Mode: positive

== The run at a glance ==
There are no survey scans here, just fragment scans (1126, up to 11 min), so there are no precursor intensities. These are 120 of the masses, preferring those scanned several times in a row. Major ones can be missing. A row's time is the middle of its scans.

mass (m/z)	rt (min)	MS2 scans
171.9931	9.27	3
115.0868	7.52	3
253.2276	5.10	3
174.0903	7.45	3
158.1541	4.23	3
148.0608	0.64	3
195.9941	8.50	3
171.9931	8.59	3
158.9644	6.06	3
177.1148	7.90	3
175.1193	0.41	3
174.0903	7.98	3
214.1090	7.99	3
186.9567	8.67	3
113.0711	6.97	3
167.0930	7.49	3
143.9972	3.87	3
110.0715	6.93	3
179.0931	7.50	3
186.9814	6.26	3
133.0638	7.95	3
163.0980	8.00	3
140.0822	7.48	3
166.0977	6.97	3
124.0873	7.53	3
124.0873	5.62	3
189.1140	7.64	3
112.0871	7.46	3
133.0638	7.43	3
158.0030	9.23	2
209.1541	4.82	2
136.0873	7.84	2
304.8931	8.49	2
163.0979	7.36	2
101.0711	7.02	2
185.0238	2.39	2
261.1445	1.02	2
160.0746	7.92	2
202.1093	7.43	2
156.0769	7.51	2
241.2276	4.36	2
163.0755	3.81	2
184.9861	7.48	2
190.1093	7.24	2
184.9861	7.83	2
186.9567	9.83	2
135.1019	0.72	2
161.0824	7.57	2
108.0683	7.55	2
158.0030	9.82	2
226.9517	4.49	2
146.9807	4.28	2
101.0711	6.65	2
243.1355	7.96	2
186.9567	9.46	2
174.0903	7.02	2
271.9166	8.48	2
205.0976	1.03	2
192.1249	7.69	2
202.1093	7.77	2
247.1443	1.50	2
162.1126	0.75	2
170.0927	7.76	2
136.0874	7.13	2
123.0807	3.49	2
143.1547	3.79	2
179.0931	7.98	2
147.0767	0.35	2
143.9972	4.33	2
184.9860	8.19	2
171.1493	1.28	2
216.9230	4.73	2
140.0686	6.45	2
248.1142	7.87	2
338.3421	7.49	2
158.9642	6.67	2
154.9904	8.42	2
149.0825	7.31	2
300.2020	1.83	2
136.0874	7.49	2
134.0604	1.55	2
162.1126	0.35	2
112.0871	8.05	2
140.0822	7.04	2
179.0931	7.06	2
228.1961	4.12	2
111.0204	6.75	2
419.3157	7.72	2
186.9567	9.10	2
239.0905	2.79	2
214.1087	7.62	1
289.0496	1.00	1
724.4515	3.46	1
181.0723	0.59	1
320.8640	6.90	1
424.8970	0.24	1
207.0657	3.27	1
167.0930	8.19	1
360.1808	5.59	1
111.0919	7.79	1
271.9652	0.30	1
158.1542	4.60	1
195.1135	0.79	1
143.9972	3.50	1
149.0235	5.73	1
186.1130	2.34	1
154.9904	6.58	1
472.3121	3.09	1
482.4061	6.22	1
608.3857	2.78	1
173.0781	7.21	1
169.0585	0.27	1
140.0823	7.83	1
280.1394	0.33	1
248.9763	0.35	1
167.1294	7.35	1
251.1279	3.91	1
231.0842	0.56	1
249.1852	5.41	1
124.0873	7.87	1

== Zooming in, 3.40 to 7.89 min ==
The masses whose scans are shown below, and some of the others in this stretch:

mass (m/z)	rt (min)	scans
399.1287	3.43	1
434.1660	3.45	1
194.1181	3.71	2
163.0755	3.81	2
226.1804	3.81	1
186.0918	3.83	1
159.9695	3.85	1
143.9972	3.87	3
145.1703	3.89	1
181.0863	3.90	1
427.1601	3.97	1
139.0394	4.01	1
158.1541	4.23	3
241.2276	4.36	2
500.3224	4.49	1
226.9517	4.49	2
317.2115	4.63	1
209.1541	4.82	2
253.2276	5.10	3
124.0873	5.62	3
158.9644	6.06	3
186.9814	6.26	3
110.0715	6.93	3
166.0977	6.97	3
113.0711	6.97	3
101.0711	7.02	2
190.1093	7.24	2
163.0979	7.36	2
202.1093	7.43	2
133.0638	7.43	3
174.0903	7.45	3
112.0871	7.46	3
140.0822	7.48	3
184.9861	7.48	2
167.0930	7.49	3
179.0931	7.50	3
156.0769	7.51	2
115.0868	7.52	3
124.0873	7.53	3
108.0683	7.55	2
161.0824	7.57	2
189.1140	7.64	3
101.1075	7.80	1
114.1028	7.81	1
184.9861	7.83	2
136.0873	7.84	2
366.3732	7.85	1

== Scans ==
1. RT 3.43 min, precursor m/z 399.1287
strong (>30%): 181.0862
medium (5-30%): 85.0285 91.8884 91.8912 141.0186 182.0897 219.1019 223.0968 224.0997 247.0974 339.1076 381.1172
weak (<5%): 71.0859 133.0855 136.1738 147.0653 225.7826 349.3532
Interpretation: Fragments: 381.1172 C18H21O9+, 339.1076 C16H19O8+, 223.0968 C12H15O4+, 219.1019 C13H15O3+, 181.0862 C10H13O3+, 85.0285 C4H5O2+. Composition C18H23O10+; not identified further.

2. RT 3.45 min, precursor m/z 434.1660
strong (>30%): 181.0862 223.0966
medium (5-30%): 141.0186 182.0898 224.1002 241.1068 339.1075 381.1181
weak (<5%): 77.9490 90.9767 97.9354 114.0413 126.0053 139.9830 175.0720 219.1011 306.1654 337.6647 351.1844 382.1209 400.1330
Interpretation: Peaks explained: 381.1181 C18H21O9+, 223.0966 C12H15O4+, 181.0862 C10H13O3+. Likely formula C18H24O11 ([M+NH4]+, ion C18H28NO11+).

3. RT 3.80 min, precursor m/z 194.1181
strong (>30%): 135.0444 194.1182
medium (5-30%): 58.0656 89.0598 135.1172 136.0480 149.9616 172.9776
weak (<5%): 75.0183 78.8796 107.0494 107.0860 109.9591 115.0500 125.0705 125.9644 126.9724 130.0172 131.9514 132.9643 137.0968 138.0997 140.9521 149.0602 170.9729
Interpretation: Precursor loses C2H7N to 149.0602, C3H9N to 135.0444. Fragments: 135.1172 C10H15+, 135.0444 C8H7O2+, 58.0656 C3H8N+. Tentative composition C11H16NO2+.
Ranked candidates for C11H16NO2 [M]+:
- 47% (3-carboxyphenyl)methyl-trimethylazanium, C[N+](C)(C)Cc1cccc(C(=O)O)c1
- 5% (4-carboxyphenyl)methyl-trimethylazanium, C[N+](C)(C)Cc1ccc(C(=O)O)cc1
- 48% not listed

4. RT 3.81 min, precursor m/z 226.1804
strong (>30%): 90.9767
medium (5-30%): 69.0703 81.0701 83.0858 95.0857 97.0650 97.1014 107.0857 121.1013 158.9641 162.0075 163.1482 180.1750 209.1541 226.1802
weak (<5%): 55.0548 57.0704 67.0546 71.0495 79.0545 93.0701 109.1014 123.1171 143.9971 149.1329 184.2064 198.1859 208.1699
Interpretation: Precursor loses CH2O2 to 180.1750. Fragment formulas: 180.1750 C12H22N+, 121.1013 C9H13+, 81.0701 C6H9+. Tentative composition C13H24NO2+. Much of the strong signal is not assigned to this ion.

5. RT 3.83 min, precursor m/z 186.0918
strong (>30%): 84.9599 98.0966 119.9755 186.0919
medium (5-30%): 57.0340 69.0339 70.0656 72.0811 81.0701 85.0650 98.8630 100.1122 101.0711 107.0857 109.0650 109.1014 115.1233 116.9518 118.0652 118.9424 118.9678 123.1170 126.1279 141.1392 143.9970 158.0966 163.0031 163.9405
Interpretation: Precursor loses CO to 158.0966. Tentative composition C12H12NO+. This spectrum alone may not be enough to confirm it.

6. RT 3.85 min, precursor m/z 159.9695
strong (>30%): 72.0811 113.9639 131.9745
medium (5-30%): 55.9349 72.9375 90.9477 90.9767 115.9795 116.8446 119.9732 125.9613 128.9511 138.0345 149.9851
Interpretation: Reads as inorganic or metal-containing ion.

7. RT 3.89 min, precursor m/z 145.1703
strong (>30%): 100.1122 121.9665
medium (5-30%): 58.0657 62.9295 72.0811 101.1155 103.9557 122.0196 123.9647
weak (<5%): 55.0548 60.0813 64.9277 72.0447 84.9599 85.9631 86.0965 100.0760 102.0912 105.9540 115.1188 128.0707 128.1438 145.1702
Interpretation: Precursor loses C2H7N to 100.1122. Assigned product ions: 100.1122 C6H14N+, 72.0811 C4H10N+. Likely formula C8H20N2 ([M+H]+, ion C8H21N2+). Much of the strong signal is not assigned to this ion.

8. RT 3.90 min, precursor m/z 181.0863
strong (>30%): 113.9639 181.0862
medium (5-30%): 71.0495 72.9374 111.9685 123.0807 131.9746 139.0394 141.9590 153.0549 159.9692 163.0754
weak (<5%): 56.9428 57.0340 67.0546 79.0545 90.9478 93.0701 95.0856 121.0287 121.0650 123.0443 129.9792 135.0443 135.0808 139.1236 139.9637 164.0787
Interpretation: Precursor loses H2O to 163.0754, C2H4 to 153.0549, C3H6 to 139.0394. Tentative composition C10H13O3+.

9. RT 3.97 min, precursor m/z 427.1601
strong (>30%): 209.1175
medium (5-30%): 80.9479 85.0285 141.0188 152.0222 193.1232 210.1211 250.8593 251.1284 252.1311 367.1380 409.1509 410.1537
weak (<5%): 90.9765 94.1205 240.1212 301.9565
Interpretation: Assigned product ions: 367.1380 C18H23O8+, 251.1284 C14H19O4+, 209.1175 C12H17O3+, 193.1232 C12H17O2+, 141.0188 C6H5O4+, 85.0285 C4H5O2+. Composition C20H27O10+; not identified further.

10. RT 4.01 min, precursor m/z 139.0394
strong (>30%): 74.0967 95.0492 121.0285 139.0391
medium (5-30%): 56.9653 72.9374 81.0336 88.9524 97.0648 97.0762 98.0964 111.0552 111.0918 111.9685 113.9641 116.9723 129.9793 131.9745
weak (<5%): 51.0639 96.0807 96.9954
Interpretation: Precursor loses H2O to 121.0285, CO2 to 95.0492. Fragments: 121.0285 C7H5O2+, 95.0492 C6H7O+. Likely formula C7H6O3 ([M+H]+, ion C7H7O3+).

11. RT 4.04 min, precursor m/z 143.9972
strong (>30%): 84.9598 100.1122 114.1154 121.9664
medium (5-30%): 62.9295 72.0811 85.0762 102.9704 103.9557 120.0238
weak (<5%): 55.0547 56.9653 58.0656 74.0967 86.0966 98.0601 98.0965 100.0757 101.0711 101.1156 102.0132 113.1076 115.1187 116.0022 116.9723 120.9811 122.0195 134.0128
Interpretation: Unassigned.

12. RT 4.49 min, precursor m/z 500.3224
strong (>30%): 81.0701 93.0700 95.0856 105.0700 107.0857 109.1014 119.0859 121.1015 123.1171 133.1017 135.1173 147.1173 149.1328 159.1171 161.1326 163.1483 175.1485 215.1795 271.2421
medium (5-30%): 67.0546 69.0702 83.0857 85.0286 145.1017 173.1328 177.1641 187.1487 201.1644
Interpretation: Assigned ions: 109.1014 C8H13+, 95.0856 C7H11+, 81.0701 C6H9+. Likely formula C26H42O8 ([M+NH4]+, ion C26H46NO8+).

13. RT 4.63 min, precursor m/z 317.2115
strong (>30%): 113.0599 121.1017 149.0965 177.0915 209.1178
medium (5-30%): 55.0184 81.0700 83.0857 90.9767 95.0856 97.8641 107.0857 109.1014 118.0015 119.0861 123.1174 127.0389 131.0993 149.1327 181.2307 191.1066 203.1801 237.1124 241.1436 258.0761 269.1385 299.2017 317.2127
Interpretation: Fragments: 209.1178 C12H17O3+, 177.0915 C11H13O2+, 149.0965 C10H13O+, 113.0599 C6H9O2+. Composition C20H29O3+; not identified further.

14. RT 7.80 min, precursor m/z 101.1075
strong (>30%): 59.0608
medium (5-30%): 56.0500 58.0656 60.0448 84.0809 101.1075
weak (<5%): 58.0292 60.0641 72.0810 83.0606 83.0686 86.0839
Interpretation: Assigned ions: 84.0809 C5H10N+, 59.0608 C2H7N2+, 58.0656 C3H8N+. Likely formula C5H12N2 ([M+H]+, ion C5H13N2+).

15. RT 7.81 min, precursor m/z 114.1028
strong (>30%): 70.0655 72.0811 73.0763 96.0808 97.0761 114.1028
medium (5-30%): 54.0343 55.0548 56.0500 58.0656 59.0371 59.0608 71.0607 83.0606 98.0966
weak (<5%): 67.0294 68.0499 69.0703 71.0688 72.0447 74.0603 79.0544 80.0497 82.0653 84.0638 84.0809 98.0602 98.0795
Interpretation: Fragments: 97.0761 C5H9N2+, 83.0606 C4H7N2+, 73.0763 C3H9N2+, 72.0811 C4H10N+, 70.0655 C4H8N+, 56.0500 C3H6N+. Composition C5H12N3+; not identified further.

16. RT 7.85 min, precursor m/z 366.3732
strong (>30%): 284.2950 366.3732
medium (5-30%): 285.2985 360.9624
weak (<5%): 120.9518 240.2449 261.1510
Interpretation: Composition C24H48NO+; not identified further.
Ranked candidates for C24H47NO [M+H]+:
- 17% N-cyclohexyloctadecanamide, CCCCCCCCCCCCCCCCCC(=O)NC1CCCCC1
- 5% N-cyclohexyl-7-ethyl-2-pentylundecanamide, CCCCCC(CCCCC(CC)CCCC)C(=O)NC1CCCCC1
- 4% N-(3-ethylcyclobutyl)octadecanamide, CCCCCCCCCCCCCCCCCC(=O)NC1CC(CC)C1
- 74% not listed

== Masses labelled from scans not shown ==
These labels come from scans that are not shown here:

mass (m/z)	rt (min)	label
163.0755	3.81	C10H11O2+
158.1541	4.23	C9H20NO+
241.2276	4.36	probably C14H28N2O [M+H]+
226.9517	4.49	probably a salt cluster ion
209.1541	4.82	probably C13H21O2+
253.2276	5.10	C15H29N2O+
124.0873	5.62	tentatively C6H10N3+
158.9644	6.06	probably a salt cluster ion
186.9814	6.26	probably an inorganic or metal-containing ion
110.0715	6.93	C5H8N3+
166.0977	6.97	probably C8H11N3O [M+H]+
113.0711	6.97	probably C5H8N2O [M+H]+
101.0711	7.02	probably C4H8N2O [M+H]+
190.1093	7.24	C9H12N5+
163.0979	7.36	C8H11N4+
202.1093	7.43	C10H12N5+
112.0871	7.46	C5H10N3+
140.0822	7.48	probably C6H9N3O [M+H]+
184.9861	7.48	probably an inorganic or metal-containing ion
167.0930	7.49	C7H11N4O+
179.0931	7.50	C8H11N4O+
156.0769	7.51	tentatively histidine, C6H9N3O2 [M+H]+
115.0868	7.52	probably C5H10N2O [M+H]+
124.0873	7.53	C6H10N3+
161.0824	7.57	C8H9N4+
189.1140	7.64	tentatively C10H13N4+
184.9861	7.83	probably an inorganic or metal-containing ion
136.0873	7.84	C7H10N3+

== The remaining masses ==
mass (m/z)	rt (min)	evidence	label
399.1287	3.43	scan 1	C18H23O10+
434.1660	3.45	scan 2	probably C18H24O11 [M+NH4]+
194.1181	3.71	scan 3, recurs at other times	tentatively C11H16NO2+ (perhaps background, or a peak's tail)
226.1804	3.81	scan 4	tentatively C13H24NO2+ (the spectrum may be mixed)
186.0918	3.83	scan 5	tentatively C12H12NO+
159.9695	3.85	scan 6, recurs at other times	probably an inorganic or metal-containing ion (perhaps background, or a peak's tail)
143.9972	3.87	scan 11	unlabelled
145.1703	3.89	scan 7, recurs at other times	probably C8H20N2 [M+H]+ (the spectrum may be mixed) (perhaps background, or a peak's tail)
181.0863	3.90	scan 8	tentatively C10H13O3+
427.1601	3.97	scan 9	C20H27O10+
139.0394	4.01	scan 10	probably C7H6O3 [M+H]+
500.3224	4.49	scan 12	probably C26H42O8 [M+NH4]+
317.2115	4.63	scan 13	C20H29O3+
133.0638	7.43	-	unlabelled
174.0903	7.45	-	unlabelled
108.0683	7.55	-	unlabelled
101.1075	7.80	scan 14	probably C5H12N2 [M+H]+
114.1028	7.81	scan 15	C5H12N3+
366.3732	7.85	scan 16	C24H48NO+